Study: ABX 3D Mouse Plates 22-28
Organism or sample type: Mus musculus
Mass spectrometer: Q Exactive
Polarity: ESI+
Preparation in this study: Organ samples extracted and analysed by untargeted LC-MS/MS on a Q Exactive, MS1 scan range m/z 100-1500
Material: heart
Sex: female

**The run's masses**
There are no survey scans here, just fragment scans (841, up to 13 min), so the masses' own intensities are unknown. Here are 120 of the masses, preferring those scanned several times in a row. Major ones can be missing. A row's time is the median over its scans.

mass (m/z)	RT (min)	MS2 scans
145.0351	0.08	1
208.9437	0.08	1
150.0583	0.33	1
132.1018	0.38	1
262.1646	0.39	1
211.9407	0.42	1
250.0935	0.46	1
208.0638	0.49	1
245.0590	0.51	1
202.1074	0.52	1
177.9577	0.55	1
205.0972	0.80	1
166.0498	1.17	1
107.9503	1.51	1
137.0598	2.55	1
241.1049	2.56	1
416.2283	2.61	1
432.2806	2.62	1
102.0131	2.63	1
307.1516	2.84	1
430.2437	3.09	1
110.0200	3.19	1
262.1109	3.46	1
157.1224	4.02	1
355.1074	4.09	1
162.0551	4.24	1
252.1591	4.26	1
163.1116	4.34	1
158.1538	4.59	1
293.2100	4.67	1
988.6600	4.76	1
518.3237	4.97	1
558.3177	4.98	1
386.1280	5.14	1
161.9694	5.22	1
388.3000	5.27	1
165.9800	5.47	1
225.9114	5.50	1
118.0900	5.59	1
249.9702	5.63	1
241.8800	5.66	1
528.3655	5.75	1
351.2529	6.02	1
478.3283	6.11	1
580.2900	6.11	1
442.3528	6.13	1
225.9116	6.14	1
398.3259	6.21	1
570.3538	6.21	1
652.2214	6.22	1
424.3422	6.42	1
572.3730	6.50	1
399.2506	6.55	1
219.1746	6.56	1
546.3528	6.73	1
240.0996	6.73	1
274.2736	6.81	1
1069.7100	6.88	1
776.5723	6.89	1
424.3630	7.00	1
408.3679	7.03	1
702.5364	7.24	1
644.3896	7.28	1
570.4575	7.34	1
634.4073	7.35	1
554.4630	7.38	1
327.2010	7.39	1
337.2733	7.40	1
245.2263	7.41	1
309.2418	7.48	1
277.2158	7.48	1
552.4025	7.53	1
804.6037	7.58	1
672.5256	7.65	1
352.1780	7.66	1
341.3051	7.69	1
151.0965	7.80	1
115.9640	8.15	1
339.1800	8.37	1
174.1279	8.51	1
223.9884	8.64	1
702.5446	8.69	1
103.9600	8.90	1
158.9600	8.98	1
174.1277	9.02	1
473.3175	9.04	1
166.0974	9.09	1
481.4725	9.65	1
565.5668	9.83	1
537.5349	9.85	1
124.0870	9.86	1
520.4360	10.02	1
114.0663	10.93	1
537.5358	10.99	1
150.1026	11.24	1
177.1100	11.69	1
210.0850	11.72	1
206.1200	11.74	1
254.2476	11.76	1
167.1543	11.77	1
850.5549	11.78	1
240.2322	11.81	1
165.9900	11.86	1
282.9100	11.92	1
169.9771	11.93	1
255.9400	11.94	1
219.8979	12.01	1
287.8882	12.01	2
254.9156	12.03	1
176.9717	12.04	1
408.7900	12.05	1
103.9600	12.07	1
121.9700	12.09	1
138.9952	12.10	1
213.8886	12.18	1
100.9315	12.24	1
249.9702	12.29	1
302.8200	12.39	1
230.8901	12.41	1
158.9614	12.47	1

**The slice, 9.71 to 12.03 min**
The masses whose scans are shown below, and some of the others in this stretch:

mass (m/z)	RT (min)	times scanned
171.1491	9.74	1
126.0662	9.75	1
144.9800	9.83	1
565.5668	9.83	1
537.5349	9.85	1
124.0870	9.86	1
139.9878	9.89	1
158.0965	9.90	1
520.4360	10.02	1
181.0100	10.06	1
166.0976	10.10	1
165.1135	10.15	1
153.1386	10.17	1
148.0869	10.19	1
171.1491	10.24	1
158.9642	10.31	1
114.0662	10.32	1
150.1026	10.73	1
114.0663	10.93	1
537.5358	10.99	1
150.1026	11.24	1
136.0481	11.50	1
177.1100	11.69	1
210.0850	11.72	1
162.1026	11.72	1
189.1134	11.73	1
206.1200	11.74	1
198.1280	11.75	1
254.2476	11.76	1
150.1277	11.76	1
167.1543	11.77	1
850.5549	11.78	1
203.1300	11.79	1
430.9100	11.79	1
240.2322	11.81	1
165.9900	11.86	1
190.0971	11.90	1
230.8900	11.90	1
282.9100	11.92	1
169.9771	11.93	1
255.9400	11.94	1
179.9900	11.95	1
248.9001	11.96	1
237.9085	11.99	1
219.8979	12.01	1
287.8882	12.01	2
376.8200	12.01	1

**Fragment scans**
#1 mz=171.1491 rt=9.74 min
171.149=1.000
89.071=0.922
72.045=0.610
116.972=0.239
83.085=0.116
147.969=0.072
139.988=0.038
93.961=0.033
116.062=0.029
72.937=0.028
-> [M+H]+ of C9H18N2O; best candidate, uncertain: 3-Cyclohexyl-1,1-dimethylurea, CN(C)C(=O)NC1CCCCC1. (p = 0.58).
Chance of each structure for C9H18N2O [M+H]+: 3-Cyclohexyl-1,1-dimethylurea, CN(C)C(=O)NC1CCCCC1: 0.58 | none of these: 0.42
Fragment ions: 72.045 = C3H6NO+ (C6H13N lost) | 83.085 = C6H11+ (C3H8N2O lost) | 89.071 = C3H9N2O+ (C6H10 lost) | 171.149 = precursor

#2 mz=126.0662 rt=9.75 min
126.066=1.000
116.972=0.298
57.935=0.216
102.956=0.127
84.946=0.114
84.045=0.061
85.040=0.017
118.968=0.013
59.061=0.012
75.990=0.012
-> Ion formula probably C5H8N3O+.

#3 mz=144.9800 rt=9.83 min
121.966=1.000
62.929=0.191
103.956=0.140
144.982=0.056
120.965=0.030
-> Likely inorganic or metal-containing ion. This scan alone may not settle the call. (p = 0.78)

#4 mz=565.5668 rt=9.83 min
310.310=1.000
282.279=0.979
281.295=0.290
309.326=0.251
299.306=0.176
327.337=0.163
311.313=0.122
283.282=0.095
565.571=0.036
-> Likely N-[2-(hexadecanoylamino)ethyl]octadecanamide, CCCCCCCCCCCCCCCCCC(=O)NCCNC(=O)CCCCCCCCCCCCCCC or a close isomer (C36H72N2O2, [M+H]+). (p = 0.73). Class: Fatty Acyls.
Fragment ions: 281.295 = C18H37N2+ | 282.279 = C18H36NO+ | 299.306 = C18H39N2O+ | 309.326 = C20H41N2+ | 310.310 = C20H40NO+ | 327.337 = C20H43N2O+ | 565.571 = precursor

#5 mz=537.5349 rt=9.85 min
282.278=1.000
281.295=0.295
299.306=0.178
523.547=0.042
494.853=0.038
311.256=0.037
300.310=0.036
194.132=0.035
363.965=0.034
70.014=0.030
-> Likely N-[2-(hexadecanoylamino)ethyl]hexadecanamide, CCCCCCCCCCCCCCCC(=O)NCCNC(=O)CCCCCCCCCCCCCCC or a close isomer (C34H68N2O2, [M+H]+). (p = 0.72). Class: Fatty Acyls.
Fragment ions: 281.295 = C18H37N2+ | 282.278 = C18H36NO+ | 299.306 = C18H39N2O+

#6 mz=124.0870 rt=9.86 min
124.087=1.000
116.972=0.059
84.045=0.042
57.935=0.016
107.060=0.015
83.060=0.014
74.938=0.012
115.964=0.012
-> Ion C6H10N3+, likely [M+H]+ of C6H9N3; structure open.

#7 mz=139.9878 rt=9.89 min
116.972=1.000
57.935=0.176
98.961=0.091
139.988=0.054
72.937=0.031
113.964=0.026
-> Likely inorganic or metal-containing ion. (p = 0.80)

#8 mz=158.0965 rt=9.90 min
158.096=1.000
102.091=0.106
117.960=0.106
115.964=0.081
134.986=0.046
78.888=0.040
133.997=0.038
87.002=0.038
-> Likely inorganic or metal-containing ion. (p = 0.80)

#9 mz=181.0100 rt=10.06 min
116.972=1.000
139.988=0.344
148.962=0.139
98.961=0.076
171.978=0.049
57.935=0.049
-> Likely inorganic or metal-containing ion. (p = 0.80)

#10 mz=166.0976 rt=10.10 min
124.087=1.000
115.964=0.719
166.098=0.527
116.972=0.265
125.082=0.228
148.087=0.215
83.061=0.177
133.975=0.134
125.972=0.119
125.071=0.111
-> Ion C8H12N3O+, likely [M+H]+ of C8H11N3O; structure open. This scan alone may not settle the call. (p = 0.84).
Chance of each structure for C8H11N3O [M+H]+: N-(4,6-dimethylpyrimidin-2-yl)acetamide, CC(=O)Nc1nc(C)cc(C)n1: 0.06 | N-(2,6-dimethylpyrimidin-4-yl)acetamide, CC(=O)Nc1cc(C)nc(C)n1 (in silico): 0.03 | 1-(4,6-dimethyl-1,3,5-triazin-2-yl)propan-2-one, CC(=O)Cc1nc(C)nc(C)n1: 0.03 | none of these: 0.88
Fragment ions: 83.061 = C4H7N2+ (C4H5NO lost) | 124.087 = C6H10N3+ (C2H2O lost) | 125.071 = C6H9N2O+ (C2H3N lost) | 148.087 = C8H10N3+ (H2O lost) | 166.098 = precursor

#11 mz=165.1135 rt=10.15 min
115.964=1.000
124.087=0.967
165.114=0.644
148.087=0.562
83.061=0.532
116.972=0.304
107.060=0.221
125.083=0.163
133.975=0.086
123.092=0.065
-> Ion formula probably C8H13N4+. (p = 0.88).
Fragment ions: 83.061 = C4H7N2+ (C4H6N2 lost) | 107.060 = C6H7N2+ (C2H6N2 lost) | 123.092 = C7H11N2+ (CH2N2 lost) | 124.087 = C6H10N3+ (C2H3N lost) | 125.083 = C5H9N4+ (C3H4 lost) | 148.087 = C8H10N3+ (NH3 lost) | 165.114 = precursor

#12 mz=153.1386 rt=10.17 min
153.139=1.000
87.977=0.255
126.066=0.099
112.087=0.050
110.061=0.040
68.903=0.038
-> Composition C9H17N2+; not identified further. This ion alone may not settle the call.

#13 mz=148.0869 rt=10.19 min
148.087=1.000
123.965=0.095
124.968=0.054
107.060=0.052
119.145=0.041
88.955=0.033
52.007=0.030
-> Ion formula probably C8H10N3+. This scan alone may not settle the call.

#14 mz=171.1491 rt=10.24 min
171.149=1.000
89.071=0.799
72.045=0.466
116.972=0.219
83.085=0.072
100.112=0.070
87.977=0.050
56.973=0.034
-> [M+H]+ of C9H18N2O; best candidate, uncertain: 3-Cyclohexyl-1,1-dimethylurea, CN(C)C(=O)NC1CCCCC1. (p = 0.57).
Chance of each structure for C9H18N2O [M+H]+: 3-Cyclohexyl-1,1-dimethylurea, CN(C)C(=O)NC1CCCCC1: 0.57 | none of these: 0.43
Fragment ions: 72.045 = C3H6NO+ (C6H13N lost) | 83.085 = C6H11+ (C3H8N2O lost) | 89.071 = C3H9N2O+ (C6H10 lost) | 100.112 = C6H14N+ (C3H5NO lost) | 171.149 = precursor

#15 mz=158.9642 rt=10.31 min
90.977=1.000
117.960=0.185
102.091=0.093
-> Likely salt cluster ion. (p = 0.80)

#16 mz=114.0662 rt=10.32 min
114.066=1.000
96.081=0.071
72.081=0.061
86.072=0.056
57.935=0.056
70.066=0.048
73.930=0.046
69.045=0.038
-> Ion C4H8N3O+, likely [M+H]+ of C4H7N3O; structure open.

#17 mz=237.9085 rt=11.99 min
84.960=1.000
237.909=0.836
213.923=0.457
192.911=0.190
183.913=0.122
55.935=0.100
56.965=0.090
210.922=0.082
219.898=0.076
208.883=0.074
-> Likely inorganic or metal-containing ion. (p = 0.80)

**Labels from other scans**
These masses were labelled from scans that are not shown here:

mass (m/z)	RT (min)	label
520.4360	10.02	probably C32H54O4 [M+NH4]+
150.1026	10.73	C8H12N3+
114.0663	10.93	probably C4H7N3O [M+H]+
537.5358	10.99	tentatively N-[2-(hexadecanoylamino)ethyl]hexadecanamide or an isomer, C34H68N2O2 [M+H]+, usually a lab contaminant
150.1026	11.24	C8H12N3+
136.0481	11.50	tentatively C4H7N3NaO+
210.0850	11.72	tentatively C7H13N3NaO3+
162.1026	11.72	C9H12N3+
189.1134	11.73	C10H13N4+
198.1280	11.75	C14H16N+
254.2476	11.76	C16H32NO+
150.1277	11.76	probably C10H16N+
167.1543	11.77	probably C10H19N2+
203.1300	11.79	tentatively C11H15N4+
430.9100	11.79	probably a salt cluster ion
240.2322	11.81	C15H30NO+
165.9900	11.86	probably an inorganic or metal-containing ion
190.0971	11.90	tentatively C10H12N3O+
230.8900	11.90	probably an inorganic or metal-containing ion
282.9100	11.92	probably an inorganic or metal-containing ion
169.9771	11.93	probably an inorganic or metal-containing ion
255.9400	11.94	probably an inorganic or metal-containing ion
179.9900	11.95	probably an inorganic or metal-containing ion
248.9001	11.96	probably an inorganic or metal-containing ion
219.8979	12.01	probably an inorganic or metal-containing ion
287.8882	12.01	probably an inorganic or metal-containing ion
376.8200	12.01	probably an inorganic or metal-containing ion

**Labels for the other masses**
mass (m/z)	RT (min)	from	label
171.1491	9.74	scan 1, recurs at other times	tentatively 3-Cyclohexyl-1,1-dimethylurea, C9H18N2O [M+H]+ (perhaps background, or a peak's tail)
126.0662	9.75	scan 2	tentatively C5H8N3O+
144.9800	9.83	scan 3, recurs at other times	probably an inorganic or metal-containing ion (perhaps background, or a peak's tail)
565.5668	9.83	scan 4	likely N-[2-(hexadecanoylamino)ethyl]octadecanamide or an isomer, C36H72N2O2 [M+H]+, usually a lab contaminant
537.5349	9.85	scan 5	likely N-[2-(hexadecanoylamino)ethyl]hexadecanamide or an isomer, C34H68N2O2 [M+H]+, usually a lab contaminant
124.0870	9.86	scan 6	probably C6H9N3 [M+H]+
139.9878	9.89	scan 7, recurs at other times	probably an inorganic or metal-containing ion (perhaps background, or a peak's tail)
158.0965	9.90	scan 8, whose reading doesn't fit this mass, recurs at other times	unlabelled (perhaps background, or a peak's tail)
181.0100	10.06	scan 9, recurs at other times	probably an inorganic or metal-containing ion (perhaps background, or a peak's tail)
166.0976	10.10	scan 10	probably C8H11N3O [M+H]+
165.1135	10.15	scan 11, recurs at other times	tentatively C8H13N4+ (perhaps background, or a peak's tail)
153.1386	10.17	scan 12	probably C9H17N2+
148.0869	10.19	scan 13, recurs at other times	tentatively C8H10N3+ (perhaps background, or a peak's tail)
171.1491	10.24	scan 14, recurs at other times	tentatively 3-Cyclohexyl-1,1-dimethylurea, C9H18N2O [M+H]+ (perhaps background, or a peak's tail)
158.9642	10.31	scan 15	probably a salt cluster ion
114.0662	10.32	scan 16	probably C4H7N3O [M+H]+
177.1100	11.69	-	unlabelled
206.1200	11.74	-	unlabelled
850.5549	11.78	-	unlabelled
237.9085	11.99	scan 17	probably an inorganic or metal-containing ion